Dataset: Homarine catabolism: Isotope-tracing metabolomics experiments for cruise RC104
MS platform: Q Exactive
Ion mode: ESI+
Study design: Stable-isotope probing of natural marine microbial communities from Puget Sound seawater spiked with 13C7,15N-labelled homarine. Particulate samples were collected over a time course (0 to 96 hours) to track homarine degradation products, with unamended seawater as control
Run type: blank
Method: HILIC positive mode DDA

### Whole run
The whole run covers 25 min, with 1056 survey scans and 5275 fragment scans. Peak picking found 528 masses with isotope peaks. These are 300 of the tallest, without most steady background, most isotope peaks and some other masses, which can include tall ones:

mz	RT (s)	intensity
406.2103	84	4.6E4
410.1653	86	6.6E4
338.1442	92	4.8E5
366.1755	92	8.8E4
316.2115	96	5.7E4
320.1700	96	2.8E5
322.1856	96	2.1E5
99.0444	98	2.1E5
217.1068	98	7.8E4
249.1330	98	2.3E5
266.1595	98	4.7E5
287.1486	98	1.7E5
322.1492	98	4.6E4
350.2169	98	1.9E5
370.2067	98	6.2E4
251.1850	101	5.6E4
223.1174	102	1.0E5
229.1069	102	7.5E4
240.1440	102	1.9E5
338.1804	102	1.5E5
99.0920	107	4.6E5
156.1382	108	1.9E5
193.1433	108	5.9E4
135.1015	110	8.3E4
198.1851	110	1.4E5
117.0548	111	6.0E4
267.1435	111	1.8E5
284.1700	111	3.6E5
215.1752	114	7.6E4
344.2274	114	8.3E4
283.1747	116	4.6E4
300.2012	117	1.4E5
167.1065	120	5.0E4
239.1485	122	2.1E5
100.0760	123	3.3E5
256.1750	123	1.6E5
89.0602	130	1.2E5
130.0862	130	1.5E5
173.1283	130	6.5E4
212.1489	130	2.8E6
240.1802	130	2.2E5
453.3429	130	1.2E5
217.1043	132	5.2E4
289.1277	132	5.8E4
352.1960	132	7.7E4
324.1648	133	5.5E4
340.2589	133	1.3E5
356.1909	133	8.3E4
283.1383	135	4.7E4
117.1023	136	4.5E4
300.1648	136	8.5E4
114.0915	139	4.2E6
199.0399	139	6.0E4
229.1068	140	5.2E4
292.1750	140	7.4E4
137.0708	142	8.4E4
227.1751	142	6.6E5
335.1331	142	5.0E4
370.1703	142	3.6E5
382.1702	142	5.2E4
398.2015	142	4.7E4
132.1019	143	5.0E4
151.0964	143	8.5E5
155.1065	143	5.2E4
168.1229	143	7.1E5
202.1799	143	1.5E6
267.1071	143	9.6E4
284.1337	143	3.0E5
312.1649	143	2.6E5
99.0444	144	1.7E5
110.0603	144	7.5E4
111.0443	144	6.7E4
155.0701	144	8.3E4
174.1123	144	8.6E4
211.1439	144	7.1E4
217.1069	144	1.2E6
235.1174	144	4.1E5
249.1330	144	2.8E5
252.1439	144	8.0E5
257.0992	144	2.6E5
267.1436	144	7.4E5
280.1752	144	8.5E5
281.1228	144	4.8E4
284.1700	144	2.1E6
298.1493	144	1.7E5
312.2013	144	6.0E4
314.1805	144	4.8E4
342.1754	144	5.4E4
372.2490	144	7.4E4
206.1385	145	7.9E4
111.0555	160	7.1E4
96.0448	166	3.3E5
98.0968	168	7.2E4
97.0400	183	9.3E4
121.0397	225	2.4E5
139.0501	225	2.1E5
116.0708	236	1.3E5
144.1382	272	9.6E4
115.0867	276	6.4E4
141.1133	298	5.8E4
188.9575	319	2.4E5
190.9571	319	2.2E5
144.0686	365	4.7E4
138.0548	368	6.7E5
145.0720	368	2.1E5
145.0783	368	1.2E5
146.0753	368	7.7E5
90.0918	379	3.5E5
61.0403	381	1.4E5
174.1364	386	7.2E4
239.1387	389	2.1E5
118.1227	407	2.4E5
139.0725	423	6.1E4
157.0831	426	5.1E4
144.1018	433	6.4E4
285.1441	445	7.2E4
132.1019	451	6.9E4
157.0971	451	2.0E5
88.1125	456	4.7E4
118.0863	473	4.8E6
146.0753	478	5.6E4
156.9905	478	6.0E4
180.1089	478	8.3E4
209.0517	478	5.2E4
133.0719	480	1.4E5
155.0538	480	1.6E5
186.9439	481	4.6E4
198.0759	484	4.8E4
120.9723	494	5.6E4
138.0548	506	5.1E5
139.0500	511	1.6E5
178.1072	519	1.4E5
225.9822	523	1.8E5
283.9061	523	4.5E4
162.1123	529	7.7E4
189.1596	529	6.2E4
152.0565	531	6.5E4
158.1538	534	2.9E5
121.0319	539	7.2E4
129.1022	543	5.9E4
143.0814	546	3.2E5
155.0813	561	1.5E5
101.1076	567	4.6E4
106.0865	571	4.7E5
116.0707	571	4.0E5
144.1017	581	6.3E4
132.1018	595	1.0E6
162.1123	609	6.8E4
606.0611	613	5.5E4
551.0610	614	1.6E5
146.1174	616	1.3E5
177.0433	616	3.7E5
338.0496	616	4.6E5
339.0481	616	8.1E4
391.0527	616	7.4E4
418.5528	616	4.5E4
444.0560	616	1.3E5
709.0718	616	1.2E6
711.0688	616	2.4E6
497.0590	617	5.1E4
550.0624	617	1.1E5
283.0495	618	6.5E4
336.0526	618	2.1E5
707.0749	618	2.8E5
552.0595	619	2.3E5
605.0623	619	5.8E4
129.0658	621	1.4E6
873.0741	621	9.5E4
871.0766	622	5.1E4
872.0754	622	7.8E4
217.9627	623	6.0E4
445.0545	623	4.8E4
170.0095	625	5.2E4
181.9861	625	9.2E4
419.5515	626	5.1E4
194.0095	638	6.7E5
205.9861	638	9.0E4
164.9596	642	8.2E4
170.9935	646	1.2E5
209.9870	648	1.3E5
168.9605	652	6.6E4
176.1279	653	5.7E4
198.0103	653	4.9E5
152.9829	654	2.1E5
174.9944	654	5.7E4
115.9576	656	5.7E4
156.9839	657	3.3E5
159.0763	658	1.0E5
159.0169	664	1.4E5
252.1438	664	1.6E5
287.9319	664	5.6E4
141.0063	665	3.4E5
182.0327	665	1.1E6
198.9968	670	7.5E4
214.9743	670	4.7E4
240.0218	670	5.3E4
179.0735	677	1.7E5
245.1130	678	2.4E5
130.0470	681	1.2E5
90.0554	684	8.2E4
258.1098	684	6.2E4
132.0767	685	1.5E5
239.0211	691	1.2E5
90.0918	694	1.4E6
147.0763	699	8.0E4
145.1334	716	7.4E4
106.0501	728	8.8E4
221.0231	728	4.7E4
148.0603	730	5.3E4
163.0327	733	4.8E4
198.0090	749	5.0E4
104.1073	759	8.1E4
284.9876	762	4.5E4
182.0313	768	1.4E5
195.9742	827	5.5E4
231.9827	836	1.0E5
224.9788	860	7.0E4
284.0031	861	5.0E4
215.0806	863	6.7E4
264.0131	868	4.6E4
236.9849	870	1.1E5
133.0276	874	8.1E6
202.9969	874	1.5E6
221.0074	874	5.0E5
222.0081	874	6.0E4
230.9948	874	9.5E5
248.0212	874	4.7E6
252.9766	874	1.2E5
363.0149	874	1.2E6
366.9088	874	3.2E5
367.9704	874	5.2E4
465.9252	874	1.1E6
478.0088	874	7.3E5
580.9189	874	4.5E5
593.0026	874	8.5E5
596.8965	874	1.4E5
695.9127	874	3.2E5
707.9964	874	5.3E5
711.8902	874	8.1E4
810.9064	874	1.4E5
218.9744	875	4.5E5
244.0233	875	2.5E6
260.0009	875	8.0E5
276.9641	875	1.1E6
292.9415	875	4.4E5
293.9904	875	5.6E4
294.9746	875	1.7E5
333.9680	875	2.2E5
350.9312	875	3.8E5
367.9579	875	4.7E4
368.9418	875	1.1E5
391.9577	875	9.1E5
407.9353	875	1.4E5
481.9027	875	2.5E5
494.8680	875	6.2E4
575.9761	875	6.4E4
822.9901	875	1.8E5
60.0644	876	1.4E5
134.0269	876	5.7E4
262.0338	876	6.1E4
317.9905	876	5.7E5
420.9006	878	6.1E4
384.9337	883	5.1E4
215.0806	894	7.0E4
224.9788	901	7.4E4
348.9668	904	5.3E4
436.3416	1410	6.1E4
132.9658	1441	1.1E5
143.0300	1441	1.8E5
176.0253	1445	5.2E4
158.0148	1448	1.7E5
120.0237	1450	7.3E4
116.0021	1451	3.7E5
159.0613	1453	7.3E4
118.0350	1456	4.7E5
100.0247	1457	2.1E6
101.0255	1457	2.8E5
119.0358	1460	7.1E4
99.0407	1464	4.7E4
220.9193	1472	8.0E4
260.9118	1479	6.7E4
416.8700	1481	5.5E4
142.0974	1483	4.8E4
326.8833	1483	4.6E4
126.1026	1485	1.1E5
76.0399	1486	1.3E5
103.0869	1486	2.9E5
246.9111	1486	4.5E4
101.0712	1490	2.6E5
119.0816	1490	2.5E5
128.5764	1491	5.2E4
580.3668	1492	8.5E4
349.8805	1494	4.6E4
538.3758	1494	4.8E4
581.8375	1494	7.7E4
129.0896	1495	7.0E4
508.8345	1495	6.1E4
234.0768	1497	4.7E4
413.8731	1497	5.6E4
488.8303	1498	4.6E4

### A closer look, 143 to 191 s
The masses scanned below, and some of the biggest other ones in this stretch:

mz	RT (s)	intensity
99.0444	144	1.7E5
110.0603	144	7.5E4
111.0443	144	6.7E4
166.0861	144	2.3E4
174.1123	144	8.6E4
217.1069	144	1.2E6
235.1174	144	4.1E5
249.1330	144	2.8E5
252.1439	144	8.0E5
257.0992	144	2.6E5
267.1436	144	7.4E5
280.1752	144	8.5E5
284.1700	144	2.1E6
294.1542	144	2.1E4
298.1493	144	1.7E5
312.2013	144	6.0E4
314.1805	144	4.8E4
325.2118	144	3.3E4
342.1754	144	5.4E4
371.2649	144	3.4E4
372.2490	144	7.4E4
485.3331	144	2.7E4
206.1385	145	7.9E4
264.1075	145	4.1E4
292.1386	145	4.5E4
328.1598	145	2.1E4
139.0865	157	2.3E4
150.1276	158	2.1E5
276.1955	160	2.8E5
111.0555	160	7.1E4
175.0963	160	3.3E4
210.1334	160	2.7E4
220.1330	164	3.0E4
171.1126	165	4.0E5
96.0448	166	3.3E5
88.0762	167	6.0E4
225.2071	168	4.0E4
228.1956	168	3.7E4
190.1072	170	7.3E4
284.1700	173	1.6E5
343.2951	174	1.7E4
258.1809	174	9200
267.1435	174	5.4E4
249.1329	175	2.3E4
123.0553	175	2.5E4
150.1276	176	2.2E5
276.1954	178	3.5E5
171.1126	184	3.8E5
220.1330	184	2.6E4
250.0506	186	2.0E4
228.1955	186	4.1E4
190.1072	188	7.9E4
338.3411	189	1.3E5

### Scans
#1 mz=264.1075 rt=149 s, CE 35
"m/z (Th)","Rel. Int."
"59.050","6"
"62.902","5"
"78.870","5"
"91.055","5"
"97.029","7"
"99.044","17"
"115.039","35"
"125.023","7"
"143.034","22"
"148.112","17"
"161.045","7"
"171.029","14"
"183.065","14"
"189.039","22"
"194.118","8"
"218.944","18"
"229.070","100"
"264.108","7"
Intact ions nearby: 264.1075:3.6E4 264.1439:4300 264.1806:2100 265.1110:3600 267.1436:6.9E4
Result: Likely formula C10H14O7 ([M+NH4]+, ion C10H18NO7+). (p = 0.91).
Peak formulas, by exact mass:
- 264.108 C10H18NO7+ (precursor)
- 229.070 C10H13O6+ (loss of H2O + NH3)
- 189.039 C7H9O6+ (loss of C3H9NO)
- 183.065 C9H11O4+
- 171.029 C7H7O5+
- 161.045 C6H9O5+ (loss of C4H9NO2)
- 143.034 C6H7O4+ (loss of C4H11NO3)
- 125.023 C6H5O3+
- 115.039 C5H7O3+ (loss of C5H11NO4)
- 99.044 C5H7O2+ (loss of C5H11NO5)
- 97.029 C5H5O2+ (loss of C5H13NO5)
- 91.055 C7H7+
- 59.050 C3H7O+

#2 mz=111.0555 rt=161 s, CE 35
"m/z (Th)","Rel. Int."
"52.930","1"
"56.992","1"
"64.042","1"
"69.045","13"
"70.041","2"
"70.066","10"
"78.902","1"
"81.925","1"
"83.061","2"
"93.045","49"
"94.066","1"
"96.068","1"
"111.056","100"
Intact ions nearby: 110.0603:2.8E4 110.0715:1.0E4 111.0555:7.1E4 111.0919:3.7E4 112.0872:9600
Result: Likely formula C5H6N2O ([M+H]+, ion C5H7N2O+). (p = 0.99).
Peak formulas, by exact mass:
- 111.056 C5H7N2O+ (precursor)
- 93.045 C5H5N2+ (loss of H2O)
- 83.061 C4H7N2+ (loss of CO)
- 69.045 C3H5N2+ (loss of C2H2O)
Chance of each structure for C5H6N2O [M+H]+:
- 1-(1H-imidazol-5-yl)ethanone, CC(=O)c1cnc[nH]1 0.16
- something else 0.84

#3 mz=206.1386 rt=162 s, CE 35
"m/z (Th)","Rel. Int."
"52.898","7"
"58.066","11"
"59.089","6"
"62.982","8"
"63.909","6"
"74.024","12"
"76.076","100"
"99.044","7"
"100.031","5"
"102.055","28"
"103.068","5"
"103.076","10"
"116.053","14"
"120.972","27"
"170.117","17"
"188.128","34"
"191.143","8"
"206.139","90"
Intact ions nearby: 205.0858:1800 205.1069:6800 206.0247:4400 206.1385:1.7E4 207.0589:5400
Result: [M+H]+ of C9H19NO4. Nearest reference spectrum Dexpanthenol, CC(C)(CO)C(O)C(=O)NCCCO; the fit is partial, so an isomer is as likely.
Peak formulas, by exact mass:
- 206.139 C9H20NO4+ (precursor)
- 188.128 C9H18NO3+ (loss of H2O)
- 170.117 C9H16NO2+ (loss of 2 H2O)
- 103.076 C5H11O2+ (loss of C4H9NO2)
- 102.055 C4H8NO2+ (loss of C5H12O2)
- 76.076 C3H10NO+ (loss of C6H10O3)
- 74.024 C2H4NO2+ (loss of C7H16O2)
- 58.066 C3H8N+ (loss of C6H12O4)

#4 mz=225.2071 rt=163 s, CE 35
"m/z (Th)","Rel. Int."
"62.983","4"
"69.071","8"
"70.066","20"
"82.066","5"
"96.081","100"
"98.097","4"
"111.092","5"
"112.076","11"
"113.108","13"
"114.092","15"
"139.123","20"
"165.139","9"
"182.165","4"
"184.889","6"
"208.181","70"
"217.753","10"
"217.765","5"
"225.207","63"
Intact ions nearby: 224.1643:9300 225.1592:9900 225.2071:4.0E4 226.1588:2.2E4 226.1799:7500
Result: Likely formula C12H24N4 ([M+H]+, ion C12H25N4+). (p = 0.89).
Peak formulas, by exact mass:
- 225.207 C12H25N4+ (precursor)
- 208.181 C12H22N3+ (loss of NH3)
- 182.165 C10H20N3+ (loss of C2H5N)
- 165.139 C10H17N2+ (loss of C2H8N2)
- 139.123 C8H15N2+ (loss of C4H10N2)
- 113.108 C6H13N2+ (loss of C6H12N2)
- 111.092 C6H11N2+ (loss of C6H14N2)
- 98.097 C6H12N+ (loss of C6H13N3)
- 96.081 C6H10N+ (loss of C6H15N3)
- 82.066 C5H8N+ (loss of C7H17N3)
- 70.066 C4H8N+ (loss of C8H17N3)
- 69.071 C5H9+ (loss of C7H16N4)
Chance of each structure for C12H24N4 [M+H]+:
- CC1CC2NC(C)NC3NC(C)CC(N1)C23 0.14
- 5,12-dimethyl-1,4,8,11-tetrazacyclotetradeca-4,11-diene, CC1=NCCNCCC(C)=NCCNCC1 0.10
- CC1CC2NC(C)CC3NC(C)CC(N1)N32 0.04
- something else 0.72

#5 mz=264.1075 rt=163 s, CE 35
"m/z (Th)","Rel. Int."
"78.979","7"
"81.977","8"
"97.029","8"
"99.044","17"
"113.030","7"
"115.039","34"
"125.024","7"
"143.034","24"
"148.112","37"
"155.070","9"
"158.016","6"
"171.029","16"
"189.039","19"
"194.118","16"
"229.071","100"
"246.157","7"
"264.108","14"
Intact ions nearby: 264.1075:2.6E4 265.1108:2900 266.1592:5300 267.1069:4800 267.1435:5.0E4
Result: Likely formula C10H14O7 ([M+NH4]+, ion C10H18NO7+). (p = 0.92).
Peak formulas, by exact mass:
- 264.108 C10H18NO7+ (precursor)
- 229.071 C10H13O6+ (loss of H2O + NH3)
- 189.039 C7H9O6+ (loss of C3H9NO)
- 171.029 C7H7O5+
- 143.034 C6H7O4+ (loss of C4H11NO3)
- 125.024 C6H5O3+
- 115.039 C5H7O3+ (loss of C5H11NO4)
- 99.044 C5H7O2+ (loss of C5H11NO5)
- 97.029 C5H5O2+ (loss of C5H13NO5)

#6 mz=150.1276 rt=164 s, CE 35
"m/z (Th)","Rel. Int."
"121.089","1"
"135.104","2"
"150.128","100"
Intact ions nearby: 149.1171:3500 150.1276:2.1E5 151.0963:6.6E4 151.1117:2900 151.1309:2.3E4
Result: Composition C10H16N+; not identified further. (p = 1.00).
Peak formulas, by exact mass:
- 150.128 C10H16N+ (precursor)
- 135.104 C9H13N+•
- 121.089 C8H11N+•

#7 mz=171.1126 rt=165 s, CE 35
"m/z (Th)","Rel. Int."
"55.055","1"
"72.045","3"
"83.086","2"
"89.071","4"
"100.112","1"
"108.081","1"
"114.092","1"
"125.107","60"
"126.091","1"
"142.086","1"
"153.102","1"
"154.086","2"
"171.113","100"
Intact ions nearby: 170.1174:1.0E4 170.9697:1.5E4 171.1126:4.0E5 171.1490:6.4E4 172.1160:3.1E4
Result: Likely formula C8H14N2O2 ([M+H]+, ion C8H15N2O2+). (p = 0.85). Class: Carboxylic acids and derivatives.
Peak formulas, by exact mass:
- 171.113 C8H15N2O2+ (precursor)
- 125.107 C7H13N2+ (loss of CH2O2)
- 89.071 C3H9N2O+ (loss of C5H6O)
- 72.045 C3H6NO+ (loss of C5H9NO)

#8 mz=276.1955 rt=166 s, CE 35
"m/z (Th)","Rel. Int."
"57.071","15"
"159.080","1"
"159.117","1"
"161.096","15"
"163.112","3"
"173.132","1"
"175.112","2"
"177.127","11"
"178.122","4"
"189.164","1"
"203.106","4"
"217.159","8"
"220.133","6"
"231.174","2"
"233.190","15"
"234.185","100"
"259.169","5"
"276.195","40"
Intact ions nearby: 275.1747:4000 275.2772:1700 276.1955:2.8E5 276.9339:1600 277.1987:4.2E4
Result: Composition C17H26NO2+; not identified further. (p = 0.93).
Peak formulas, by exact mass:
- 276.195 C17H26NO2+ (precursor)
- 259.169 C17H23O2+ (loss of NH3)
- 234.185 C15H24NO+ (loss of C2H2O)
- 233.190 C16H25O+ (loss of HNCO)
- 220.133 C13H18NO2+ (loss of C4H8)
- 217.159 C15H21O+ (loss of C2H5NO)
- 203.106 C13H15O2+ (loss of C4H11N)
- 177.127 C12H17O+ (loss of C5H9NO)
- 161.096 C11H13O+ (loss of C6H13NO)
- 57.071 C4H9+
Chance of each structure for C17H25NO2 [M+H]+:
- CC(C)(C)c1cc(C2CC(=O)N2)cc(C(C)(C)C)c1O (in silico) 0.10
- 3-(3,5-ditert-butyl-2-hydroxyphenyl)prop-2-enamide, CC(C)(C)c1cc(C=CC(N)=O)c(O)c(C(C)(C)C)c1 0.03
- something else 0.87

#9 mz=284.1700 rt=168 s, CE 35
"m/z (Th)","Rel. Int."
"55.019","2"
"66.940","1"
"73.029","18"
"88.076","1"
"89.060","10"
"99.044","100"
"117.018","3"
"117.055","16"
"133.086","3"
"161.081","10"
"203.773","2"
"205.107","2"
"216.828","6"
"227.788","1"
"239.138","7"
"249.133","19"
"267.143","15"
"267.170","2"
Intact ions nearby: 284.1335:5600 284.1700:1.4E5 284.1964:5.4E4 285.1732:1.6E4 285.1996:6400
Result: Likely formula C11H22O7 ([M+NH4]+, ion C11H26NO7+). (p = 0.99).
Peak formulas, by exact mass:
- 249.133 C11H21O6+ (loss of H2O + NH3)
- 117.055 C5H9O3+
- 99.044 C5H7O2+
- 89.060 C4H9O2+ (loss of C7H17NO5)
- 73.029 C3H5O2+
Chance of each structure for C11H22O7 [M+NH4]+:
- O=C(O)CCOCCOCCOCCOCCO (in silico) 0.10
- O=C(CCOCCOCCOCCO)OCCO (in silico) 0.05
- something else 0.85

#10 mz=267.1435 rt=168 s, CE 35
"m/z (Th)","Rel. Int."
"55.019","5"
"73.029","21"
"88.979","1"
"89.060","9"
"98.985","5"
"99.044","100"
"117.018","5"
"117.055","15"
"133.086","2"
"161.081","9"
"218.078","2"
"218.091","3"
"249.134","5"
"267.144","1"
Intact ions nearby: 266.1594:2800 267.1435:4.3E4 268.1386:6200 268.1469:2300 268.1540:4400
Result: Likely formula C11H22O7 ([M+H]+, ion C11H23O7+). (p = 0.99).
Peak formulas, by exact mass:
- 267.144 C11H23O7+ (precursor)
- 249.134 C11H21O6+ (loss of H2O)
- 161.081 C7H13O4+ (loss of C4H10O3)
- 117.055 C5H9O3+ (loss of C6H14O4)
- 117.018 C4H5O4+
- 99.044 C5H7O2+
- 89.060 C4H9O2+ (loss of C7H14O5)
- 73.029 C3H5O2+ (loss of C8H18O5)
- 55.019 C3H3O+
Chance of each structure for C11H22O7 [M+H]+:
- O=C(O)CCOCCOCCOCCOCCO (in silico) 0.04
- O=C(CCO)OCCOCCOCCOCCO (in silico) 0.03
- O=C(CCOCCO)OCCOCCOCCO (in silico) 0.03
- something else 0.90

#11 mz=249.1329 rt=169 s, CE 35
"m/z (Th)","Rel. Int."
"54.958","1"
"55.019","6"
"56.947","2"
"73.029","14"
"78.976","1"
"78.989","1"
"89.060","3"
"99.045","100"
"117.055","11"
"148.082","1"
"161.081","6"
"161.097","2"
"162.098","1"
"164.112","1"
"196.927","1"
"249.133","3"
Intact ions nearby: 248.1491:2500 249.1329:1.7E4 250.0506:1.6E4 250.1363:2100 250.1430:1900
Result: Composition C11H21O6+; not identified further. (p = 0.99).
Peak formulas, by exact mass:
- 249.133 C11H21O6+ (precursor)
- 161.081 C7H13O4+ (loss of C4H8O2)
- 117.055 C5H9O3+ (loss of C6H12O3)
- 99.045 C5H7O2+ (loss of C6H14O4)
- 73.029 C3H5O2+ (loss of C8H16O4)
- 55.019 C3H3O+ (loss of C8H18O5)
Chance of each structure for C11H20O6 [M+H]+:
- 2-[2-[2-(2-hydroxyethoxy)ethoxy]ethoxy]ethyl prop-2-enoate, C=CC(=O)OCCOCCOCCOCCO 0.23
- O=C1CCOCCOCCOCCOCCO1 (in silico) 0.04
- something else 0.73

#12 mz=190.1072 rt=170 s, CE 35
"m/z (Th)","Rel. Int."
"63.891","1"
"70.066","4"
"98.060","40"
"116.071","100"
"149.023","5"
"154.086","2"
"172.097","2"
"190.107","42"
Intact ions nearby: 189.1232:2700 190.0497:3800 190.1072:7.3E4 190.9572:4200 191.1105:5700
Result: Composition C8H16NO4+; not identified further. (p = 1.00). Class: Carboxylic acids and derivatives.
Peak formulas, by exact mass:
- 190.107 C8H16NO4+ (precursor)
- 116.071 C5H10NO2+ (loss of C3H6O2)
- 98.060 C5H8NO+ (loss of C3H8O3)
- 70.066 C4H8N+ (loss of C4H8O4)

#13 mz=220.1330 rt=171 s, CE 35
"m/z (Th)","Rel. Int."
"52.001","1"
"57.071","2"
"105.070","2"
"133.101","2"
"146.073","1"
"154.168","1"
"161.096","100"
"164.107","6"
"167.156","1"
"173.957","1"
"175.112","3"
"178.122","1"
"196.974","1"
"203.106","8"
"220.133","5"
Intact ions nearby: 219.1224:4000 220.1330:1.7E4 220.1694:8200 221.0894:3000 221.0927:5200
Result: Composition C13H18NO2+; not identified further. (p = 0.98).
Peak formulas, by exact mass:
- 220.133 C13H18NO2+ (precursor)
- 203.106 C13H15O2+ (loss of NH3)
- 164.107 C10H14NO+ (loss of C3H4O)
- 161.096 C11H13O+ (loss of C2H5NO)

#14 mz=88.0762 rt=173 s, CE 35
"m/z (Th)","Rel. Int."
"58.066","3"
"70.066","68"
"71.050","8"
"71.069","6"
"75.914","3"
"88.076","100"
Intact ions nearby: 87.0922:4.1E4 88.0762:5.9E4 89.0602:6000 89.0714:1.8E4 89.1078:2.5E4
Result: Composition C4H10NO+; not identified further. (p = 0.91).
Peak formulas, by exact mass:
- 88.076 C4H10NO+ (precursor)
- 71.050 C4H7O+ (loss of NH3)
- 70.066 C4H8N+ (loss of H2O)
Chance of each structure for C4H9NO [M+H]+:
- 3-methylazetidin-2-ol, CC1CNC1O 0.07
- 3-aminobut-3-en-2-ol, C=C(N)C(C)O 0.07
- 2-(1-Aziridinyl)ethanol, OCCN1CC1 0.06
- 2-aminobut-3-en-2-ol, C=CC(C)(N)O 0.04
- something else 0.76

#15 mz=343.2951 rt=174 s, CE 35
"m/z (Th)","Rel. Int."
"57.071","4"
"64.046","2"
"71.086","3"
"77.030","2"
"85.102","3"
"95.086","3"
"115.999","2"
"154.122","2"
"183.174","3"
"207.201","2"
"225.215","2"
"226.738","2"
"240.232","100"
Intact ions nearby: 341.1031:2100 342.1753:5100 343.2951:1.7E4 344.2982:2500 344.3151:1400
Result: Composition C19H39N2O3+; not identified further. (p = 1.00). Class: Carboxylic acids and derivatives.
Peak formulas, by exact mass:
- 240.232 C15H30NO+ (loss of C4H9NO2)

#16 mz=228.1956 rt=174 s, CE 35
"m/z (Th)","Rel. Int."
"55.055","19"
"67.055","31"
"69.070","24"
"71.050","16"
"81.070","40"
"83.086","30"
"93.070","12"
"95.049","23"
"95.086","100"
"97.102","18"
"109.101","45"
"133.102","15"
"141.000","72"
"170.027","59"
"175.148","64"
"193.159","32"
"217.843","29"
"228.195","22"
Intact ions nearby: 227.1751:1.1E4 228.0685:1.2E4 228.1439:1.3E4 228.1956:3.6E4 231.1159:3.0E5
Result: Composition C13H26NO2+; not identified further. (p = 1.00).
Peak formulas, by exact mass:
- 228.195 C13H26NO2+ (precursor)
- 193.159 C13H21O+ (loss of H2O + NH3)
- 175.148 C13H19+ (loss of 2 H2O + NH3)
- 133.102 C10H13+
- 109.101 C8H13+ (loss of C5H13NO2)
- 97.102 C7H13+ (loss of C6H13NO2)
- 95.086 C7H11+ (loss of C6H15NO2)
- 95.049 C6H7O+
- 93.070 C7H9+
- 83.086 C6H11+ (loss of C7H15NO2)
- 81.070 C6H9+ (loss of C7H17NO2)
- 71.050 C4H7O+ (loss of C9H19NO)
- 69.070 C5H9+ (loss of C8H17NO2)
- 67.055 C5H7+ (loss of C8H19NO2)
- 55.055 C4H7+ (loss of C9H19NO2)

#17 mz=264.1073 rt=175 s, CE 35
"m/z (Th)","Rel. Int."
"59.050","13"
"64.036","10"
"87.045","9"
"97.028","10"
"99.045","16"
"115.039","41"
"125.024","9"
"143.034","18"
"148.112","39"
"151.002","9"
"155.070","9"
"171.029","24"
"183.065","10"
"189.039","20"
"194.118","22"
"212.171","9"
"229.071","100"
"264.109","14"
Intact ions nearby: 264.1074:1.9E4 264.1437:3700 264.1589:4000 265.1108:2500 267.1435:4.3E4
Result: Likely formula C10H14O7 ([M+NH4]+, ion C10H18NO7+). (p = 0.90).
Peak formulas, by exact mass:
- 264.109 C10H18NO7+ (precursor)
- 229.071 C10H13O6+ (loss of H2O + NH3)
- 189.039 C7H9O6+ (loss of C3H9NO)
- 183.065 C9H11O4+
- 171.029 C7H7O5+
- 155.070 C8H11O3+ (loss of C2H7NO4)
- 143.034 C6H7O4+ (loss of C4H11NO3)
- 125.024 C6H5O3+
- 115.039 C5H7O3+ (loss of C5H11NO4)
- 99.045 C5H7O2+ (loss of C5H11NO5)
- 97.028 C5H5O2+ (loss of C5H13NO5)
- 87.045 C4H7O2+ (loss of C6H11NO5)
- 59.050 C3H7O+

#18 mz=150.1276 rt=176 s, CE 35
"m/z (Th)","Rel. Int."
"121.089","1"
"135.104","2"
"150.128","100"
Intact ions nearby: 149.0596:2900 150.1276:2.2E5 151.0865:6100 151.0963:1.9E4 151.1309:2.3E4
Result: Composition C10H16N+; not identified further. (p = 1.00).
Peak formulas, by exact mass:
- 150.128 C10H16N+ (precursor)
- 135.104 C9H13N+•
- 121.089 C8H11N+•

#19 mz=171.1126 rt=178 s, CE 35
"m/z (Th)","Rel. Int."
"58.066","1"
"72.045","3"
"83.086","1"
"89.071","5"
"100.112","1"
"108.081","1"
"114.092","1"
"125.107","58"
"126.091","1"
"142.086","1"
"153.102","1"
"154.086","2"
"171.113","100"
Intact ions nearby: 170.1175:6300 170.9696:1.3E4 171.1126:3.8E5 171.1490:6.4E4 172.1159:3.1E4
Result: Likely formula C8H14N2O2 ([M+H]+, ion C8H15N2O2+). (p = 0.85). Class: Carboxylic acids and derivatives.
Peak formulas, by exact mass:
- 171.113 C8H15N2O2+ (precursor)
- 154.086 C8H12NO2+ (loss of NH3)
- 125.107 C7H13N2+ (loss of CH2O2)
- 89.071 C3H9N2O+ (loss of C5H6O)
- 72.045 C3H6NO+ (loss of C5H9NO)

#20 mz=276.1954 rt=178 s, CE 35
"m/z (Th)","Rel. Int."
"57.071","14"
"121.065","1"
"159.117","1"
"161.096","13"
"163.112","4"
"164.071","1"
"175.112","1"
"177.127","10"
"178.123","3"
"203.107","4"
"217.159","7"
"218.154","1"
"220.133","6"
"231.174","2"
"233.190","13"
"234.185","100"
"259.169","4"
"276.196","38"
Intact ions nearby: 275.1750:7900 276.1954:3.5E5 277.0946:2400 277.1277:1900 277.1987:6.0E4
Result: Composition C17H26NO2+; not identified further. (p = 0.93).
Peak formulas, by exact mass:
- 276.196 C17H26NO2+ (precursor)
- 259.169 C17H23O2+ (loss of NH3)
- 234.185 C15H24NO+ (loss of C2H2O)
- 233.190 C16H25O+ (loss of HNCO)
- 220.133 C13H18NO2+ (loss of C4H8)
- 217.159 C15H21O+ (loss of C2H5NO)
- 203.107 C13H15O2+ (loss of C4H11N)
- 177.127 C12H17O+ (loss of C5H9NO)
- 161.096 C11H13O+ (loss of C6H13NO)
- 57.071 C4H9+
Chance of each structure for C17H25NO2 [M+H]+:
- CC(C)(C)c1cc(C2CC(=O)N2)cc(C(C)(C)C)c1O (in silico) 0.10
- 3-(3,5-ditert-butyl-2-hydroxyphenyl)prop-2-enamide, CC(C)(C)c1cc(C=CC(N)=O)c(O)c(C(C)(C)C)c1 0.03
- something else 0.87

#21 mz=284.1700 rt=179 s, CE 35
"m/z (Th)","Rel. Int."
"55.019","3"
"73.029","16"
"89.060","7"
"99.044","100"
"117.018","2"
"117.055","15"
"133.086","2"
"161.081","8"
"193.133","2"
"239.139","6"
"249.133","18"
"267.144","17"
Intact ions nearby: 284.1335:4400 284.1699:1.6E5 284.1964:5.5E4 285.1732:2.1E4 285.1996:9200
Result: Likely formula C11H22O7 ([M+NH4]+, ion C11H26NO7+). (p = 1.00).
Peak formulas, by exact mass:
- 267.144 C11H23O7+ (loss of NH3)
- 249.133 C11H21O6+ (loss of H2O + NH3)
- 117.055 C5H9O3+
- 99.044 C5H7O2+
- 89.060 C4H9O2+ (loss of C7H17NO5)
- 73.029 C3H5O2+
Chance of each structure for C11H22O7 [M+NH4]+:
- O=C(O)CCOCCOCCOCCOCCO (in silico) 0.10
- O=C(CCOCCOCCOCCO)OCCO (in silico) 0.05
- something else 0.85

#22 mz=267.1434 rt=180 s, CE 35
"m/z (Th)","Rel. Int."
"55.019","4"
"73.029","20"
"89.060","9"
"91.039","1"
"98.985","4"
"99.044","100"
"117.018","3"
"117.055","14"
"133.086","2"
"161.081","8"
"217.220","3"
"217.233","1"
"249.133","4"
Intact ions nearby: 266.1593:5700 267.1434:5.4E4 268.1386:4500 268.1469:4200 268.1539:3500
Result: Composition C11H23O7+; not identified further. (p = 1.00).
Peak formulas, by exact mass:
- 249.133 C11H21O6+ (loss of H2O)
- 161.081 C7H13O4+ (loss of C4H10O3)
- 117.055 C5H9O3+ (loss of C6H14O4)
- 99.044 C5H7O2+
- 89.060 C4H9O2+ (loss of C7H14O5)
- 73.029 C3H5O2+ (loss of C8H18O5)
- 55.019 C3H3O+

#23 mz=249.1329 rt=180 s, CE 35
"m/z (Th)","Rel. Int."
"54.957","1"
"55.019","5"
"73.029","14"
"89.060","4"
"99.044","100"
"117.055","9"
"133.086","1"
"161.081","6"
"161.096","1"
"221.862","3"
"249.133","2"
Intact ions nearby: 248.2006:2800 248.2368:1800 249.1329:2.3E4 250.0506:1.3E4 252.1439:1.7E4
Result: Composition C11H21O6+; not identified further. (p = 0.99).
Peak formulas, by exact mass:
- 249.133 C11H21O6+ (precursor)
- 161.081 C7H13O4+ (loss of C4H8O2)
- 117.055 C5H9O3+ (loss of C6H12O3)
- 99.044 C5H7O2+ (loss of C6H14O4)
- 73.029 C3H5O2+ (loss of C8H16O4)
- 55.019 C3H3O+ (loss of C8H18O5)

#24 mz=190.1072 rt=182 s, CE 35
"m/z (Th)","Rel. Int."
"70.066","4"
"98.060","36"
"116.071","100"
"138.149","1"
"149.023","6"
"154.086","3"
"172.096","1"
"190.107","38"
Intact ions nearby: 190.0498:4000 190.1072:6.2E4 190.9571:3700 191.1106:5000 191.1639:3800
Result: Composition C8H16NO4+; not identified further. (p = 1.00). Class: Carboxylic acids and derivatives.
Peak formulas, by exact mass:
- 190.107 C8H16NO4+ (precursor)
- 116.071 C5H10NO2+ (loss of C3H6O2)
- 98.060 C5H8NO+ (loss of C3H8O3)
- 70.066 C4H8N+ (loss of C4H8O4)

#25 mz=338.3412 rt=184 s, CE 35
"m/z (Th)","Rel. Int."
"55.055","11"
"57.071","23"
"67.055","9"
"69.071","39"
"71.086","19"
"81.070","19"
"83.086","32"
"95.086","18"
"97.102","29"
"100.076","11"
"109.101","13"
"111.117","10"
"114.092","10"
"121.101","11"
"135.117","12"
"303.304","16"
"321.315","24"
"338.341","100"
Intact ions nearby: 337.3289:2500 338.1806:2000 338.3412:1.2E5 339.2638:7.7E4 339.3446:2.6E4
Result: C22H43NO, seen as [M+H]+: FA 22:1 amide. Double-bond position and branching are not determined. Class: fatty acid amide.
Peak formulas, by exact mass:
- 338.341 C22H44NO+ (precursor)
- 321.315 C22H41O+ (loss of NH3)
- 303.304 C22H39+ (loss of H2O + NH3)
- 135.117 C10H15+
- 121.101 C9H13+
- 114.092 C6H12NO+
- 111.117 C8H15+
- 109.101 C8H13+
- 100.076 C5H10NO+
- 97.102 C7H13+
- 95.086 C7H11+
- 83.086 C6H11+
- 81.070 C6H9+
- 71.086 C5H11+
- 69.071 C5H9+
- 67.055 C5H7+
- 57.071 C4H9+
- 55.055 C4H7+

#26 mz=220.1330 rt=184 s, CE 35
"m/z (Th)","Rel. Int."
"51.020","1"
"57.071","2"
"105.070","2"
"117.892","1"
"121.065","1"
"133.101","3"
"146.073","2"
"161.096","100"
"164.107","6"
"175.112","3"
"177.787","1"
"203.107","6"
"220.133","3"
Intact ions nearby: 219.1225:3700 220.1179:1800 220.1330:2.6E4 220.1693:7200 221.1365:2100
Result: Composition C13H18NO2+; not identified further. (p = 0.98).
Peak formulas, by exact mass:
- 220.133 C13H18NO2+ (precursor)
- 203.107 C13H15O2+ (loss of NH3)
- 164.107 C10H14NO+ (loss of C3H4O)
- 161.096 C11H13O+ (loss of C2H5NO)

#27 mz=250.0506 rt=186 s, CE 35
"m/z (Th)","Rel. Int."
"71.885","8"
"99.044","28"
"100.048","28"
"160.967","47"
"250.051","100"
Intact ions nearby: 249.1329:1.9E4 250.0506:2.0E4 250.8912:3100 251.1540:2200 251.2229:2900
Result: Composition C7H17KNO4S+; not identified further. This ion alone may not settle the call. (p = 0.95).
Peak formulas, by exact mass:
- 250.051 C7H17KNO4S+ (precursor)
- 160.967 C3H6KO3S+ (loss of C4H11NO)
- 99.044 C5H7O2+

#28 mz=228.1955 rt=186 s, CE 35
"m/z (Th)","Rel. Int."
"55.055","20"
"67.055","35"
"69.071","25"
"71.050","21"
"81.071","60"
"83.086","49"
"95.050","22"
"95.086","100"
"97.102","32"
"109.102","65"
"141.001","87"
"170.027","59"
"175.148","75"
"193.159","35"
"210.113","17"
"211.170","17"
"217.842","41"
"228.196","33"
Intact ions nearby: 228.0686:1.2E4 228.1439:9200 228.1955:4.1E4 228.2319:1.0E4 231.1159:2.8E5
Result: Composition C13H26NO2+; not identified further. (p = 1.00).
Peak formulas, by exact mass:
- 228.196 C13H26NO2+ (precursor)
- 211.170 C13H23O2+ (loss of NH3)
- 193.159 C13H21O+ (loss of H2O + NH3)
- 175.148 C13H19+ (loss of 2 H2O + NH3)
- 109.102 C8H13+ (loss of C5H13NO2)
- 97.102 C7H13+ (loss of C6H13NO2)
- 95.086 C7H11+ (loss of C6H15NO2)
- 95.050 C6H7O+
- 83.086 C6H11+ (loss of C7H15NO2)
- 81.071 C6H9+ (loss of C7H17NO2)
- 71.050 C4H7O+ (loss of C9H19NO)
- 69.071 C5H9+ (loss of C8H17NO2)
- 67.055 C5H7+ (loss of C8H19NO2)
- 55.055 C4H7+ (loss of C9H19NO2)

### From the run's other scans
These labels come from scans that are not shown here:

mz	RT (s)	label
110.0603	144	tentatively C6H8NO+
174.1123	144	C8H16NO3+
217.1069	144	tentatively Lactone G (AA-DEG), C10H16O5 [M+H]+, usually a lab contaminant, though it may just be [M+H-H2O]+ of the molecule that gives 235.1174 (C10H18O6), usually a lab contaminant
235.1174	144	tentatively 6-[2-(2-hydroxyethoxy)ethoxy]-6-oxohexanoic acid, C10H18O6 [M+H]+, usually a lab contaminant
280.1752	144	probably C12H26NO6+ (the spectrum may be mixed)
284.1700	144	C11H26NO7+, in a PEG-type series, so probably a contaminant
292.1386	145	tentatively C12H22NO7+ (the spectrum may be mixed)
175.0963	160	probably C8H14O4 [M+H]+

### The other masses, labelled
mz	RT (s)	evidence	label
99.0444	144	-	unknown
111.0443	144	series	probably a PEG-type polymer or detergent, in a series with steps of C2H4O
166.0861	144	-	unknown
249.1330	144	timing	probably [M+H-H2O]+ of the molecule that gives 284.1700 (C11H22O7), in a PEG-type series, so probably a contaminant
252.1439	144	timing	probably [M+NH4]+ of the molecule that gives 235.1174 (C10H18O6), usually a lab contaminant
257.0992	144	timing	probably [M+Na]+ of the molecule that gives 235.1174 (C10H18O6), usually a lab contaminant
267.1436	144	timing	probably [M+H]+ of the molecule that gives 284.1700 (C11H22O7), in a PEG-type series, so probably a contaminant
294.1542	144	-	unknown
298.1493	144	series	probably a PEG-type polymer or detergent, in a series with steps of C2H4O
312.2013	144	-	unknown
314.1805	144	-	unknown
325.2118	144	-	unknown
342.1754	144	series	probably a PEG-type polymer or detergent, in a series with steps of C2H4O
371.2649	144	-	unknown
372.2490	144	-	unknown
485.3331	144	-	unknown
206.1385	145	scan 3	tentatively Dexpanthenol or an isomer, C9H19NO4 [M+H]+
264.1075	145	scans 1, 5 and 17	probably C10H14O7 [M+NH4]+
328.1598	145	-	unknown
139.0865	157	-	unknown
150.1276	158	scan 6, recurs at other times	C10H16N+ (perhaps background, or a peak's tail)
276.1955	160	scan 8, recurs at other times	C17H26NO2+ (perhaps background, or a peak's tail)
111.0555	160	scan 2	probably C5H6N2O [M+H]+
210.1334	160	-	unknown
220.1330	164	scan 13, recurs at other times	C13H18NO2+ (perhaps background, or a peak's tail)
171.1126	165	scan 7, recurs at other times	probably C8H14N2O2 [M+H]+ (perhaps background, or a peak's tail)
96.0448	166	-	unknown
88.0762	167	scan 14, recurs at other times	C4H10NO+ (perhaps background, or a peak's tail)
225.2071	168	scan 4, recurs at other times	probably C12H24N4 [M+H]+ (perhaps background, or a peak's tail)
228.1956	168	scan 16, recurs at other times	C13H26NO2+ (perhaps background, or a peak's tail)
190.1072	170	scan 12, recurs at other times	C8H16NO4+ (perhaps background, or a peak's tail)
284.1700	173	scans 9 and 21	probably C11H22O7 [M+NH4]+
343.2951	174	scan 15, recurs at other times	C19H39N2O3+ (perhaps background, or a peak's tail)
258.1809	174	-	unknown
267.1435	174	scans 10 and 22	probably C11H22O7 [M+H]+
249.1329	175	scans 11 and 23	C11H21O6+
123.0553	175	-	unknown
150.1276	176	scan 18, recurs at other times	C10H16N+ (perhaps background, or a peak's tail)
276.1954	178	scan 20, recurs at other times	C17H26NO2+ (perhaps background, or a peak's tail)
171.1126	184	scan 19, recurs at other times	probably C8H14N2O2 [M+H]+ (perhaps background, or a peak's tail)
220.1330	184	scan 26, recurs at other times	C13H18NO2+ (perhaps background, or a peak's tail)
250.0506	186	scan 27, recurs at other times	probably C7H17KNO4S+ (perhaps background, or a peak's tail)
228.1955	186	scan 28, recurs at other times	C13H26NO2+ (perhaps background, or a peak's tail)
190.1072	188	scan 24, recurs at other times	C8H16NO4+ (perhaps background, or a peak's tail)
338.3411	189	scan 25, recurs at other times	putatively FA 22:1 amide, C22H43NO [M+H]+, usually a lab contaminant (perhaps background, or a peak's tail)

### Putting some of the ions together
- At 144 s, 3 masses probably come from one molecule, tentatively 6-[2-(2-hydroxyethoxy)ethoxy]-6-oxohexanoic acid (C10H18O6), usually a lab contaminant: 235.1174 [M+H]+, 257.0992 [M+Na]+ and 252.1439 [M+NH4]+.
- At 144 s, 3 masses probably come from one molecule, C11H22O7, in a PEG-type series, so probably a contaminant: 284.1700 [M+NH4]+, 267.1436 [M+H]+ and 249.1330 [M+H-H2O]+.